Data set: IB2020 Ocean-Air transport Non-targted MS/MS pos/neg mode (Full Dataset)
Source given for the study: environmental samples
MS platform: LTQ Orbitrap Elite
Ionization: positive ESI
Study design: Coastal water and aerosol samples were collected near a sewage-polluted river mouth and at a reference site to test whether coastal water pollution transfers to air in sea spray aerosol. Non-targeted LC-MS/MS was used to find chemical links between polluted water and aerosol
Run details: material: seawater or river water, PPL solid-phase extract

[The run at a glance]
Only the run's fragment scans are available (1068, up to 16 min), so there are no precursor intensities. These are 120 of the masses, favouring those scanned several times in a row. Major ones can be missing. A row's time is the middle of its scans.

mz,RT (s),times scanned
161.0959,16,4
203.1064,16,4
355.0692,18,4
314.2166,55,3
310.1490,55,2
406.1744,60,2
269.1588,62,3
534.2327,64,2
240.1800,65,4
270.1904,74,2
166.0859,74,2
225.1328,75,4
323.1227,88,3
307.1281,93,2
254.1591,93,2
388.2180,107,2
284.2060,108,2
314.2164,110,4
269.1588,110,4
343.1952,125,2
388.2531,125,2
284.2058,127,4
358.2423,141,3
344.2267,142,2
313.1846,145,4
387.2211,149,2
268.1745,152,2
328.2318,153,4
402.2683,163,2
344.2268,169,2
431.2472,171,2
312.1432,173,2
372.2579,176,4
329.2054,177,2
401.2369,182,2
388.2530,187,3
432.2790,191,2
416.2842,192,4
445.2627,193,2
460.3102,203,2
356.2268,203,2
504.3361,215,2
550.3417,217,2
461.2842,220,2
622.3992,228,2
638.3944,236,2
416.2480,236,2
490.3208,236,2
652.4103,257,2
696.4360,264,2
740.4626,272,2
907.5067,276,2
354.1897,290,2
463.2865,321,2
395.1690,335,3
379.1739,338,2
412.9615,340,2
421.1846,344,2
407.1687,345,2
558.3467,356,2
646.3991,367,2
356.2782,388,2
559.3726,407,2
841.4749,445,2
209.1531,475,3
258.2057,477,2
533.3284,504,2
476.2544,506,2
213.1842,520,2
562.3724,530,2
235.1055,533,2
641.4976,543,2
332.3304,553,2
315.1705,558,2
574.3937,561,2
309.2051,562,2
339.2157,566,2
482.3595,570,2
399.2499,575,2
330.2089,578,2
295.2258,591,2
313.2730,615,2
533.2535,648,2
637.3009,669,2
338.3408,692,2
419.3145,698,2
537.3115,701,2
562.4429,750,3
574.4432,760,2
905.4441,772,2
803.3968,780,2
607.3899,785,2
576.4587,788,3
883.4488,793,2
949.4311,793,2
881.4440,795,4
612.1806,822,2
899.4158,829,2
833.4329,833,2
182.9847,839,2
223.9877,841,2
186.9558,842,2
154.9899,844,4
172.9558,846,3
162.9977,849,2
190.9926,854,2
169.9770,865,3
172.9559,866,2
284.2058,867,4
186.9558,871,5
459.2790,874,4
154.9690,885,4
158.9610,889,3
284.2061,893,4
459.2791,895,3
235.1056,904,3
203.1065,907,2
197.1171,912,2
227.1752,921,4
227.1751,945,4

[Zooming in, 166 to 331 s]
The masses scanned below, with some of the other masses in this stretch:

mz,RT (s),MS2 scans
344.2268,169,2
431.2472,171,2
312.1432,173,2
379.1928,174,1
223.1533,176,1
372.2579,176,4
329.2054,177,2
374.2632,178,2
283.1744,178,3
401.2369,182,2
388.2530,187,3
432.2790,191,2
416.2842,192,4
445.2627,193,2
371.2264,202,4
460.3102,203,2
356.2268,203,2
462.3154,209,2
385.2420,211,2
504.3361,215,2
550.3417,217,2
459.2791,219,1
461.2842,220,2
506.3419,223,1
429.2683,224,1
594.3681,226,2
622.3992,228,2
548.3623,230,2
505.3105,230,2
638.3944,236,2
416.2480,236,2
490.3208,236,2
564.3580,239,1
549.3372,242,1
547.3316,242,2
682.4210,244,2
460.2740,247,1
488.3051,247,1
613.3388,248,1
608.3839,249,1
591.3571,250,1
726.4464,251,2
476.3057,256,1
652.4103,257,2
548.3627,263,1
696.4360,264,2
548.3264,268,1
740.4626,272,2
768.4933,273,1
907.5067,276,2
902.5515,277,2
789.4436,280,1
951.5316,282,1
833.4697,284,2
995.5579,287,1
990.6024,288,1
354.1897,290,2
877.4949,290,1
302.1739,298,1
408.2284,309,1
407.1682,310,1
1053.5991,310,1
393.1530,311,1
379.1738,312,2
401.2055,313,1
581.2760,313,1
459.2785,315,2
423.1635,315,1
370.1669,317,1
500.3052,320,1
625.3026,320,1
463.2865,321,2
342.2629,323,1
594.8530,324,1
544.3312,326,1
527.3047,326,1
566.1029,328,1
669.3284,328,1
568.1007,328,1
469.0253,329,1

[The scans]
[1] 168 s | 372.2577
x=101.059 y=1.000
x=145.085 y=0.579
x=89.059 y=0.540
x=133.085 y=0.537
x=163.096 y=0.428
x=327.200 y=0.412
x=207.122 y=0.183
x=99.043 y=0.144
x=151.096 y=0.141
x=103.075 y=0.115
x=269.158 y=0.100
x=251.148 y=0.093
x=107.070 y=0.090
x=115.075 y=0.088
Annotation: Likely formula C16H34O8 ([M+NH4]+, ion C16H38NO8+).
Assigned peaks:
  89.059 = C4H9O2+
  99.043 = C5H7O2+
  101.059 = C5H9O2+
  103.075 = C5H11O2+
  107.070 = C4H11O3+
  115.075 = C6H11O2+
  133.085 = C6H13O3+
  145.085 = C7H13O3+
  151.096 = C6H15O4+
  163.096 = C7H15O4+
  269.158 = C11H25O7+
  327.200 = C14H31O8+

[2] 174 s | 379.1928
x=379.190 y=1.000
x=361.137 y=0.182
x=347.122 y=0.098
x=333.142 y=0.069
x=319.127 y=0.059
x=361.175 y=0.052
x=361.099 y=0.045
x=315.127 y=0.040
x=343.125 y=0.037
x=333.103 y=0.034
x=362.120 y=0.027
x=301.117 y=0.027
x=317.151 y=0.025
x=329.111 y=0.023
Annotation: Likely calcium adduct ion: CaC15H35N2O4S+.

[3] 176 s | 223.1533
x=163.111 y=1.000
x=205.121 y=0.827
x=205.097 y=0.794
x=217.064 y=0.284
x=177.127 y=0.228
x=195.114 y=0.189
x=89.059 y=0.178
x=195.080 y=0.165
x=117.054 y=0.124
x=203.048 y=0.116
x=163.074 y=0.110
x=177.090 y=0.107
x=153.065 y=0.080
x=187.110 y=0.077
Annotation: Ion formula C10H23O5+; adduct and structure open. This scan alone may not settle the call.

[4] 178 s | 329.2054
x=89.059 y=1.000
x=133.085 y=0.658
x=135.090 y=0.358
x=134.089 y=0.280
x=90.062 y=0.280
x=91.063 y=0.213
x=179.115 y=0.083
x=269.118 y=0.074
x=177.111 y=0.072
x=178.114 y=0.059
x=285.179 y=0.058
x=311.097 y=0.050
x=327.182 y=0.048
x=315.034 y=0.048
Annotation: Low-mass fragments fit 133.085 C6H13O3+, 89.059 C4H9O2+. Commonly read as 133.085 (polyethylene glycol unit), 89.059 (polyethylene glycol unit), though other structures fit. No formula scored well. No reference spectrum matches.

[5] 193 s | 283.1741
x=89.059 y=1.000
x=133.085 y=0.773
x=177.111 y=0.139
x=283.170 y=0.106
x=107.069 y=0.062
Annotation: Neutral formula C12H26O7 ([M+H]+); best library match Hexaethylene glycol, SMILES OCCOCCOCCOCCOCCOCCO. Belongs to Organooxygen compounds.
Assigned peaks:
  89.059 = C4H9O2+
  133.085 = C6H13O3+
  177.111 = C8H17O4+
  283.170 = C12H27O7+ precursor

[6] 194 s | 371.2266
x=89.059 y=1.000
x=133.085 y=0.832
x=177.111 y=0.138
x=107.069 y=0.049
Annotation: Ion formula C16H35O9+; adduct and structure open. Likely class: Organooxygen compounds.
Assigned peaks:
  89.059 = C4H9O2+
  107.069 = C4H11O3+
  133.085 = C6H13O3+
  177.111 = C8H17O4+

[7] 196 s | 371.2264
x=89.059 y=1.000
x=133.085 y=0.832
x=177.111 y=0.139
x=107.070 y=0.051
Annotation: Ion formula C16H35O9+; adduct and structure open. Likely class: Organooxygen compounds.
Assigned peaks:
  89.059 = C4H9O2+
  107.070 = C4H11O3+
  133.085 = C6H13O3+
  177.111 = C8H17O4+

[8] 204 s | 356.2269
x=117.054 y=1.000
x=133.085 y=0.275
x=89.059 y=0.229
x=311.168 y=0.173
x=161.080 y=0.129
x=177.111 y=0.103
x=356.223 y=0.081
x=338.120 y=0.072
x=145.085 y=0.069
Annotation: Likely formula C15H30O8 ([M+NH4]+, ion C15H34NO8+).
Assigned peaks:
  89.059 = C4H9O2+
  117.054 = C5H9O3+
  133.085 = C6H13O3+
  145.085 = C7H13O3+
  161.080 = C7H13O4+
  177.111 = C8H17O4+
  311.168 = C13H27O8+
  356.223 = C15H34NO8+ precursor

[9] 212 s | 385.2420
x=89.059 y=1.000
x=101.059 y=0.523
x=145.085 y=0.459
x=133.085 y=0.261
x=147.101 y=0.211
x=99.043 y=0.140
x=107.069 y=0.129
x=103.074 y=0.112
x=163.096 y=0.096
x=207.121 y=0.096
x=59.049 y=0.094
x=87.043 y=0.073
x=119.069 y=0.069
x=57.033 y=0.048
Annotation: Likely formula C17H36O9 ([M+H]+, ion C17H37O9+). Likely class: Glycerolipids.
Assigned peaks:
  57.033 = C3H5O+
  59.049 = C3H7O+
  87.043 = C4H7O2+
  89.059 = C4H9O2+
  99.043 = C5H7O2+
  101.059 = C5H9O2+
  103.074 = C5H11O2+
  107.069 = C4H11O3+
  119.069 = C5H11O3+
  133.085 = C6H13O3+
  145.085 = C7H13O3+
  147.101 = C7H15O3+
  163.096 = C7H15O4+
  207.121 = C9H19O5+

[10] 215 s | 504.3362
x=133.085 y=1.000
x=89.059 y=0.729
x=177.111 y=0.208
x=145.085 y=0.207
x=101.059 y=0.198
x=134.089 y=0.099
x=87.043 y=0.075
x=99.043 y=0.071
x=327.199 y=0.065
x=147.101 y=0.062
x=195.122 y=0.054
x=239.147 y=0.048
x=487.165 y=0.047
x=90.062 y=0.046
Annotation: Likely formula C22H46O11 ([M+NH4]+, ion C22H50NO11+). Likely class: Organooxygen compounds.
Assigned peaks:
  87.043 = C4H7O2+
  89.059 = C4H9O2+
  99.043 = C5H7O2+
  101.059 = C5H9O2+
  133.085 = C6H13O3+
  145.085 = C7H13O3+
  147.101 = C7H15O3+
  177.111 = C8H17O4+
  195.122 = C8H19O5+
  239.147 = C10H23O6+
  327.199 = C14H31O8+
Possible structures for C22H46O11 [M+NH4]+ (probability):
  CCOCCOCCOCCOCCOCCOCCOCCOCCOCCOCCO, p=51%
  OCCOCCOCCOCCOCCCCOCCOCCOCCOCCOCCO, p=9%
  not listed, p=40%

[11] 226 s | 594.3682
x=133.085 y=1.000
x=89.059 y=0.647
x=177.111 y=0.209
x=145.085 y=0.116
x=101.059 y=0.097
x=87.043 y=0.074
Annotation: Likely formula C25H52O14 ([M+NH4]+, ion C25H56NO14+). Likely class: Glycerolipids.
Assigned peaks:
  87.043 = C4H7O2+
  89.059 = C4H9O2+
  101.059 = C5H9O2+
  133.085 = C6H13O3+
  145.085 = C7H13O3+
  177.111 = C8H17O4+
Possible structures for C25H52O14 [M+NH4]+ (probability):
  OCCOCCOCCOCCOCCOCCOCC(O)COCCOCCOCCOCCOCCO (in silico), p=7%
  OCCOCCOCCOCCOCCOCCOCCOCCOCCOCCOCCOCC(O)CO (in silico), p=5%
  COC(O)COCCOCCOCCOCCOCCOCCOCCOCCOCCOCCOCCO, p=4%
  OCCOCCOCCOCCOCCOCCOCCOCC(O)COCCOCCOCCOCCO (in silico), p=3%
  not listed, p=81%

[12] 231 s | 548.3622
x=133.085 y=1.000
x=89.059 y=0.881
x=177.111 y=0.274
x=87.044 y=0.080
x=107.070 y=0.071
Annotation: Likely formula C24H50O12 ([M+NH4]+, ion C24H54NO12+). Likely class: Organooxygen compounds.
Assigned peaks:
  87.044 = C4H7O2+
  89.059 = C4H9O2+
  107.070 = C4H11O3+
  133.085 = C6H13O3+
  177.111 = C8H17O4+
Possible structures for C24H50O12 [M+NH4]+ (probability):
  CCOCCOCCOCCOCCOCCOCCOCCOCCOCCOCCOCCO (in silico), p=13%
  not listed, p=87%

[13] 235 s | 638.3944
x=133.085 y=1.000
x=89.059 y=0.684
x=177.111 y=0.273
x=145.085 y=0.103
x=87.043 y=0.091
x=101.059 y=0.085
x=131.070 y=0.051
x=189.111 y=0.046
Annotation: Likely formula C27H56O15 ([M+NH4]+, ion C27H60NO15+). Likely class: Glycerolipids.
Assigned peaks:
  87.043 = C4H7O2+
  89.059 = C4H9O2+
  101.059 = C5H9O2+
  131.070 = C6H11O3+
  133.085 = C6H13O3+
  145.085 = C7H13O3+
  177.111 = C8H17O4+
  189.111 = C9H17O4+
Possible structures for C27H56O15 [M+NH4]+ (probability):
  OCCOCCOCCOCCOCCOCCOCCOCCOCCOCCOCCOCOCCOCCO, p=11%
  OCCOCCOCCOCCOCCOCCOCC(O)COCCOCCOCCOCCOCCOCCO (in silico), p=10%
  not listed, p=79%

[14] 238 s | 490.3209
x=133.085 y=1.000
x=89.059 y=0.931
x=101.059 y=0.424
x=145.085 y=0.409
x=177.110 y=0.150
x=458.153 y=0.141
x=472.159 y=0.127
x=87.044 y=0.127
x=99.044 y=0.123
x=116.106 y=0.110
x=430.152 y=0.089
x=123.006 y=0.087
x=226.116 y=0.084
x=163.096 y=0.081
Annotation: Likely formula C21H44O11 ([M+NH4]+, ion C21H48NO11+).
Assigned peaks:
  87.044 = C4H7O2+
  89.059 = C4H9O2+
  99.044 = C5H7O2+
  101.059 = C5H9O2+
  133.085 = C6H13O3+
  145.085 = C7H13O3+
  163.096 = C7H15O4+
  177.110 = C8H17O4+
Possible structures for C21H44O11 [M+NH4]+ (probability):
  COCCOCCOCCOCCOCCOCCOCCOCCOCCOCCO, p=9%
  CC(O)COCCOCCOCCOCCOCCOCCOCCOCCOCCO, p=4%
  not listed, p=87%

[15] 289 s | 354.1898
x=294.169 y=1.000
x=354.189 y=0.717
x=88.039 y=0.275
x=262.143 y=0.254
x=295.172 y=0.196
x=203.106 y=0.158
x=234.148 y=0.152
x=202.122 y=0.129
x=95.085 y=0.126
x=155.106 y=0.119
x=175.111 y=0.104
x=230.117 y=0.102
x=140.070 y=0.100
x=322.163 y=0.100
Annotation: Likely formula C18H27NO6 ([M+H]+, ion C18H28NO6+).
Assigned peaks:
  88.039 = C3H6NO2+
  95.085 = C7H11+
  140.070 = C7H10NO2+
  155.106 = C9H15O2+
  175.111 = C12H15O+
  202.122 = C13H16NO+
  203.106 = C13H15O2+
  234.148 = C14H20NO2+
  262.143 = C15H20NO3+
  294.169 = C16H24NO4+
  322.163 = C17H24NO5+
  354.189 = C18H28NO6+ precursor
Possible structures for C18H27NO6 [M+H]+ (probability):
  COC(=O)CC1C(C(C)=CC=CC(C)C(=O)OC)CNC1C(=O)OC (in silico), p=14%
  not listed, p=86%

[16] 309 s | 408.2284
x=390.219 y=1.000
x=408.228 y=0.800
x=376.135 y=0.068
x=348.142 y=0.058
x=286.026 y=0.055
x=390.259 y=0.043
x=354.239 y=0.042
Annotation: Best ion formula, uncertain: C23H35ClNO3+. This scan alone may not settle the call.

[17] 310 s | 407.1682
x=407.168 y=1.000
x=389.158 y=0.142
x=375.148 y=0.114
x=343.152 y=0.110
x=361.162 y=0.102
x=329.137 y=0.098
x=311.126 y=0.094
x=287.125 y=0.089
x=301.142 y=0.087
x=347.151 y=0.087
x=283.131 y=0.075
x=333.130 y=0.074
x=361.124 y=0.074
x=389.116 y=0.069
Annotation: Best ion formula, uncertain: C21H27O8+.
Assigned peaks:
  283.131 = C18H19O3+
  301.142 = C18H21O4+
  311.126 = C19H19O4+
  329.137 = C19H21O5+
  333.130 = C18H21O6+
  343.152 = C20H23O5+
  361.162 = C20H25O6+
  389.158 = C21H25O7+
  407.168 = C21H27O8+ precursor

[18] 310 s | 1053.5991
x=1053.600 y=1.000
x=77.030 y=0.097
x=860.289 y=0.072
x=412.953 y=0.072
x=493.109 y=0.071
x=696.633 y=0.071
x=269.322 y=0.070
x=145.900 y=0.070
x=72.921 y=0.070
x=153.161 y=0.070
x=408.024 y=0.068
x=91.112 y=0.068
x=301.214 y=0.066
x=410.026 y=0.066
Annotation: Best ion formula, uncertain: C46H94NaO24+. This ion alone may not settle the call.

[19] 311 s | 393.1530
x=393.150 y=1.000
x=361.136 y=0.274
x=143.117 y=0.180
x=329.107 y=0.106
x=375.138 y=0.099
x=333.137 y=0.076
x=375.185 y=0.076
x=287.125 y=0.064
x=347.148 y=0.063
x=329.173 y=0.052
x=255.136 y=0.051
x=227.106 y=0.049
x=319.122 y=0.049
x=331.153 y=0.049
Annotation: Best ion formula, uncertain: C20H25O8+.

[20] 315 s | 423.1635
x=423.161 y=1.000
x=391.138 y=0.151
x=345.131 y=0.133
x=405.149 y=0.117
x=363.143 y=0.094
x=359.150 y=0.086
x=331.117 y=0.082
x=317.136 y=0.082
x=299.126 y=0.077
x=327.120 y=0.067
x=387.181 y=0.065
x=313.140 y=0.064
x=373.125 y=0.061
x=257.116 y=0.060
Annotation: Likely formula C21H26O9 ([M+H]+, ion C21H27O9+).

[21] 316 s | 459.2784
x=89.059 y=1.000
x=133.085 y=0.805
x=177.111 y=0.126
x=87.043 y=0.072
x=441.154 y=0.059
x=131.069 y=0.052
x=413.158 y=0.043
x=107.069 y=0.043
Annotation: [M+H]+ of C20H42O11; best candidate, uncertain: decaethylene glycol, OCCOCCOCCOCCOCCOCCOCCOCCOCCOCCO. Likely class: Organooxygen compounds.
Assigned peaks:
  87.043 = C4H7O2+
  89.059 = C4H9O2+
  107.069 = C4H11O3+
  131.069 = C6H11O3+
  133.085 = C6H13O3+
  177.111 = C8H17O4+
Possible structures for C20H42O11 [M+H]+ (probability):
  decaethylene glycol, OCCOCCOCCOCCOCCOCCOCCOCCOCCOCCO, p=69%
  not listed, p=31%

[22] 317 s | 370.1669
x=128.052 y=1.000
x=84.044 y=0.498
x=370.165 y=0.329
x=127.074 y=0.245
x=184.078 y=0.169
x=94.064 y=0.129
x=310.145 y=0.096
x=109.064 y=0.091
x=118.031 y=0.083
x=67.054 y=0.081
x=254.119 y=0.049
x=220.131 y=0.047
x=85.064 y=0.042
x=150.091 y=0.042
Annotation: Likely formula C18H27NO5S ([M+H]+, ion C18H28NO5S+).
Assigned peaks:
  67.054 = C5H7+
  84.044 = C4H6NO+
  85.064 = C5H9O+
  94.064 = C6H8N+
  109.064 = C7H9O+
  118.031 = C4H8NOS+
  127.074 = C7H11O2+
  128.052 = C6H10NS+
  150.091 = C9H12NO+
  184.078 = C9H14NOS+
  220.131 = C13H18NO2+
  254.119 = C13H20NO2S+
  310.145 = C16H24NO3S+
  370.165 = C18H28NO5S+ precursor

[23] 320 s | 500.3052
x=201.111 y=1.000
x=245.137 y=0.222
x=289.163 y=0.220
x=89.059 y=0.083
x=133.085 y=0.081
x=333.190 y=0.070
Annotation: Likely formula C22H42O11 ([M+NH4]+, ion C22H46NO11+).
Assigned peaks:
  89.059 = C4H9O2+
  133.085 = C6H13O3+
  201.111 = C10H17O4+
  245.137 = C12H21O5+

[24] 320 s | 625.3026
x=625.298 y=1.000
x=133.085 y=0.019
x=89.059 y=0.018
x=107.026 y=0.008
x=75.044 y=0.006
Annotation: [M+Na]+ of C26H50O15; best candidate, uncertain: O=C(O)CCOCCOCCOCCOCCOCCOCCOCCOCCOCCOCCOCCC(=O)O. This ion alone may not settle the call.
Assigned peaks:
  75.044 = C3H7O2+
  89.059 = C4H9O2+
  133.085 = C6H13O3+
  625.298 = C26H50NaO15+ precursor

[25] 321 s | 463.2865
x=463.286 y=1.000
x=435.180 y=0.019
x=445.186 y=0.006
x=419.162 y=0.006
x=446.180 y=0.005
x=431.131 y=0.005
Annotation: Ion formula C21H44NaO9+; adduct and structure open. This ion alone may not settle the call.

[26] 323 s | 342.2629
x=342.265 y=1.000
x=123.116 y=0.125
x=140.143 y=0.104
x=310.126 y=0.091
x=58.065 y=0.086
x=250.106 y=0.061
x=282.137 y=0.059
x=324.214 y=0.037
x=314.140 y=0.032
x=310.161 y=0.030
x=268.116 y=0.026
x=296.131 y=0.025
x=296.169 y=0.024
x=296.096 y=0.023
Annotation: Low-mass fragments fit 140.143 C9H18N+, 123.116 C9H15+, 58.065 C3H8N+. No formula scored well. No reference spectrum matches.

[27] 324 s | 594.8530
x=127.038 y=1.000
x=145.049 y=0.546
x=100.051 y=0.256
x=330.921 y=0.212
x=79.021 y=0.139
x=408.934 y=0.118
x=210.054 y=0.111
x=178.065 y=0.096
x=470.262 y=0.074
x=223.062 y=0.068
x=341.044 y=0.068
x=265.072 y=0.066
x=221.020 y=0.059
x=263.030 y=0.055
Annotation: Low-mass fragments fit 145.049 C6H9O4+, 127.038 C6H7O3+. No formula scored well. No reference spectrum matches.

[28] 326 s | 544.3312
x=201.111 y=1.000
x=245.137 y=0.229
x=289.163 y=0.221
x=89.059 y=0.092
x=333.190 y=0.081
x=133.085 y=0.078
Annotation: [M+NH4]+ of C24H46O12; best candidate, uncertain: O=C(CCCCCCC(=O)OCCOCCOCCOCCO)OCCOCCOCCOCCO. Likely class: Fatty Acyls.
Assigned peaks:
  89.059 = C4H9O2+
  133.085 = C6H13O3+
  201.111 = C10H17O4+
  245.137 = C12H21O5+
  289.163 = C14H25O6+
Possible structures for C24H46O12 [M+NH4]+ (probability):
  O=C(CCCCCCC(=O)OCCOCCOCCOCCO)OCCOCCOCCOCCO, p=61%
  not listed, p=39%

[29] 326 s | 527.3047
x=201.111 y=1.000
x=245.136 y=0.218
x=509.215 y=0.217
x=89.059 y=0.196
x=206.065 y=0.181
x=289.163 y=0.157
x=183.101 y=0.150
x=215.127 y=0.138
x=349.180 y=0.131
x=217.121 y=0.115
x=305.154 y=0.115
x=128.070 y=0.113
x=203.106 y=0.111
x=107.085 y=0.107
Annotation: Appears at about the same time as scan 28, and together they fit one molecule, C24H46O12, as [M+NH4]+ there and [M+H]+ here. The ion is then C24H47O12+.
Assigned peaks:
  89.059 = C4H9O2+
  107.085 = C8H11+
  183.101 = C10H15O3+
  201.111 = C10H17O4+
  203.106 = C13H15O2+
  215.127 = C11H19O4+
  217.121 = C14H17O2+
  289.163 = C14H25O6+
Possible structures for C24H46O12 [M+H]+ (probability):
  O=C(CCCCCCC(=O)OCCOCCOCCOCCO)OCCOCCOCCOCCO, p=38%
  C=C(C)C(=O)OCCOCCOCCOCCOCCOCCOCCOCCOCCOCCO, p=8%
  not listed, p=54%

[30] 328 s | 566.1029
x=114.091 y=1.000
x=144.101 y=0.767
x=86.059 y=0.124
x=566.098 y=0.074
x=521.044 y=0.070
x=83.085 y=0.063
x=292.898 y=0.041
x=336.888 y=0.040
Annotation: Low-mass fragments fit 144.101 C7H14NO2+, 114.091 C6H12NO+, 86.059 C4H8NO+, 83.085 C6H11+. No formula scored well. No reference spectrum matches.

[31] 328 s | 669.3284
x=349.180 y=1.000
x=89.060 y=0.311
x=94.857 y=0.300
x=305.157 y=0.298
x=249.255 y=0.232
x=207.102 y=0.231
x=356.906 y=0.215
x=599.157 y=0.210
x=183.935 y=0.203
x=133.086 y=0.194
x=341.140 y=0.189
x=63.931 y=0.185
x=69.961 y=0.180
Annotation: Ion formula C28H54NaO16+; adduct and structure open. This ion alone may not settle the call.

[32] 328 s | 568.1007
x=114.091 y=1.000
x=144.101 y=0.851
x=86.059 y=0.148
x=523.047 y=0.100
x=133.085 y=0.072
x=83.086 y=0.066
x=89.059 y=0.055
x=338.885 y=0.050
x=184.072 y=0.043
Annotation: Low-mass fragments fit 144.101 C7H14NO2+, 133.085 C6H13O3+, 114.091 C6H12NO+, 89.059 C4H9O2+, 86.059 C4H8NO+. No formula scored well. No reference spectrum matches.

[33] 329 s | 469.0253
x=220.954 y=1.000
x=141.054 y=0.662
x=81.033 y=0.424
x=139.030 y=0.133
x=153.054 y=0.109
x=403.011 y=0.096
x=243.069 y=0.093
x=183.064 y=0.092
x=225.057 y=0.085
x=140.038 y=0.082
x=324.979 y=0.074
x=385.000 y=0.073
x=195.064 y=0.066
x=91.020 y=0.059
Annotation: Low-mass fragments fit 153.054 C8H9O3+, 141.054 C7H9O3+, 81.033 C5H5O+. No formula scored well. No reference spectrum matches.

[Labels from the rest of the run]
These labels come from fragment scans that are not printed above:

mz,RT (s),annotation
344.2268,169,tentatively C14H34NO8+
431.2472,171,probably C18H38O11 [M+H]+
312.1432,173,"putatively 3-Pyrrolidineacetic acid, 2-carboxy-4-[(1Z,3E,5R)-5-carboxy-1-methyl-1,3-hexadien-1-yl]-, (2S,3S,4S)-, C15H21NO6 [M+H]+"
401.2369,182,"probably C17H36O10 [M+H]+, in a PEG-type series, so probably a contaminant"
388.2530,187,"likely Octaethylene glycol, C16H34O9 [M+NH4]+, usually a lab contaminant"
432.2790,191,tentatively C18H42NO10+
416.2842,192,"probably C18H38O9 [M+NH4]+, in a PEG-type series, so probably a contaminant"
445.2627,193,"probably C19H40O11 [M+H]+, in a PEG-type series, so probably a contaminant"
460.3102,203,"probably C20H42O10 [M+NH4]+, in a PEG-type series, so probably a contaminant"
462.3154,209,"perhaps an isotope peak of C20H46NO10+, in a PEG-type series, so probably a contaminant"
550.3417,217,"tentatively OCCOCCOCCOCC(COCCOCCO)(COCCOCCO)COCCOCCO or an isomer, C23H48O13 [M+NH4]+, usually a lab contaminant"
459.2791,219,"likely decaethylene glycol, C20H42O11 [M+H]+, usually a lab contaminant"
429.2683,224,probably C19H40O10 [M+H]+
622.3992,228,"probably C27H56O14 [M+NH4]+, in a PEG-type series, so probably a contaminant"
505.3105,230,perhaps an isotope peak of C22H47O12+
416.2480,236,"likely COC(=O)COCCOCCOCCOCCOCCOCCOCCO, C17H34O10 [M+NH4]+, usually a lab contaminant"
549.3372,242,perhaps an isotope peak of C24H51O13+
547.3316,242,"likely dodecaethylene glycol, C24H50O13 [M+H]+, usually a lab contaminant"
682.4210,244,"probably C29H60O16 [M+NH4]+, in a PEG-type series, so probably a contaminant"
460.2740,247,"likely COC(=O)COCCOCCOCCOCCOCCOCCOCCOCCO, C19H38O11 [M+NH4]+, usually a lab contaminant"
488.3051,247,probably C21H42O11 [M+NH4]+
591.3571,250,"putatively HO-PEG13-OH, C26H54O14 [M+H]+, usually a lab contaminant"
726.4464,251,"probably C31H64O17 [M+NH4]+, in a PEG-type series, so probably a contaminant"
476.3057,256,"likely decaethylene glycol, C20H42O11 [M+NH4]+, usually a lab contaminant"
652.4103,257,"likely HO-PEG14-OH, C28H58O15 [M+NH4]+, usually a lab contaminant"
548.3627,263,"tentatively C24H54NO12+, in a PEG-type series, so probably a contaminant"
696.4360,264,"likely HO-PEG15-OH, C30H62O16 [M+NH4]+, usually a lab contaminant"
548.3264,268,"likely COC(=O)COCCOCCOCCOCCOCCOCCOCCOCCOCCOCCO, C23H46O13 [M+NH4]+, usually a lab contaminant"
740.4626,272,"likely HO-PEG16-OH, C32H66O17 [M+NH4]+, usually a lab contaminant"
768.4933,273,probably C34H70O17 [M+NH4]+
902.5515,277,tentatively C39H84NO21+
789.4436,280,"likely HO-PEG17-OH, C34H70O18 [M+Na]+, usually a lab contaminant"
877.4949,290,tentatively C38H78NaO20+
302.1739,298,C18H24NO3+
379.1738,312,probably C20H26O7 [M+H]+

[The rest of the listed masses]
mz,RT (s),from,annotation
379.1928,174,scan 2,probably a calcium adduct ion
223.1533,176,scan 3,probably C10H23O5+
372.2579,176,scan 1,"probably C16H34O8 [M+NH4]+, in a PEG-type series, so probably a contaminant"
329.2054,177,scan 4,no label
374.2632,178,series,"likely a PEG-type polymer or detergent, one of a series with steps of C2H4O"
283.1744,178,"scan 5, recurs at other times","putatively Hexaethylene glycol, C12H26O7 [M+H]+, usually a lab contaminant (perhaps background, or a peak's tail)"
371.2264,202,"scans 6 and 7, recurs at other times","C16H35O9+ (perhaps background, or a peak's tail)"
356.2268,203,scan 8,probably C15H30O8 [M+NH4]+
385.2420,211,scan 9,probably C17H36O9 [M+H]+
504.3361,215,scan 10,"probably C22H46O11 [M+NH4]+, in a PEG-type series, so probably a contaminant"
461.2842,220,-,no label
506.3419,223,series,"likely a PEG-type polymer or detergent, one of a series with steps of C2H4O"
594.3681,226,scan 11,"probably C25H52O14 [M+NH4]+, in a PEG-type series, so probably a contaminant"
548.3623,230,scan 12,"probably C24H50O12 [M+NH4]+, in a PEG-type series, so probably a contaminant"
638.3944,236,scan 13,"probably C27H56O15 [M+NH4]+, in a PEG-type series, so probably a contaminant"
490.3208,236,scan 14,"probably C21H44O11 [M+NH4]+, in a PEG-type series, so probably a contaminant"
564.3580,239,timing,"probably [M+NH4]+ of the molecule that gives 547.3316 (likely dodecaethylene glycol), usually a lab contaminant"
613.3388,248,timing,"probably [M+Na]+ of the molecule that gives 591.3571 (putatively HO-PEG13-OH), usually a lab contaminant"
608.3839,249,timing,"probably [M+NH4]+ of the molecule that gives 591.3571 (putatively HO-PEG13-OH), usually a lab contaminant"
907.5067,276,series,"likely a PEG-type polymer or detergent, one of a series with steps of C2H4O"
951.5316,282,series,"likely a PEG-type polymer or detergent, one of a series with steps of C2H4O"
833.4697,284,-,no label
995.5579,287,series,"likely a PEG-type polymer or detergent, one of a series with steps of C2H4O"
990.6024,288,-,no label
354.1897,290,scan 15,probably C18H27NO6 [M+H]+
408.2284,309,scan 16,tentatively C23H35ClNO3+
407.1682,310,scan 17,tentatively C21H27O8+
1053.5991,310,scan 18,tentatively C46H94NaO24+
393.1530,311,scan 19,tentatively C20H25O8+
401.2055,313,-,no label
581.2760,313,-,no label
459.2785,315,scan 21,"tentatively decaethylene glycol, C20H42O11 [M+H]+, usually a lab contaminant"
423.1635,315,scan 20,probably C21H26O9 [M+H]+
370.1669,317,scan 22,probably C18H27NO5S [M+H]+
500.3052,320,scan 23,probably C22H42O11 [M+NH4]+
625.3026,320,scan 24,"tentatively O=C(O)CCOCCOCCOCCOCCOCCOCCOCCOCCOCCOCCOCCC(=O)O, C26H50O15 [M+Na]+, usually a lab contaminant"
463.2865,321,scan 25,probably C21H44NaO9+
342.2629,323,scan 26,no label
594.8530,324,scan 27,no label
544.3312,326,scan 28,"tentatively O=C(CCCCCCC(=O)OCCOCCOCCOCCO)OCCOCCOCCOCCO, C24H46O12 [M+NH4]+, usually a lab contaminant"
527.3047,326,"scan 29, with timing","probably [M+H]+ of the molecule that gives 544.3312 (tentatively O=C(CCCCCCC(=O)OCCOCCOCCOCCO)OCCOCCOCCOCCO), usually a lab contaminant"
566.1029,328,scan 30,no label
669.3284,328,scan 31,probably C28H54NaO16+
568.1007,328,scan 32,no label
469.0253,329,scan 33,no label

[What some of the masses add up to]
- At 242 s, 2 masses probably come from one molecule, likely dodecaethylene glycol (C24H50O13), usually a lab contaminant: 547.3316 [M+H]+ and 564.3580 [M+NH4]+.
- At 250 s, 3 masses probably come from one molecule, putatively HO-PEG13-OH (C26H54O14), usually a lab contaminant: 591.3571 [M+H]+, 613.3388 [M+Na]+ and 608.3839 [M+NH4]+.
- At 326 s, 2 masses probably come from one molecule, tentatively O=C(CCCCCCC(=O)OCCOCCOCCOCCO)OCCOCCOCCOCCO (C24H46O12), usually a lab contaminant: 544.3312 [M+NH4]+ and 527.3047 [M+H]+.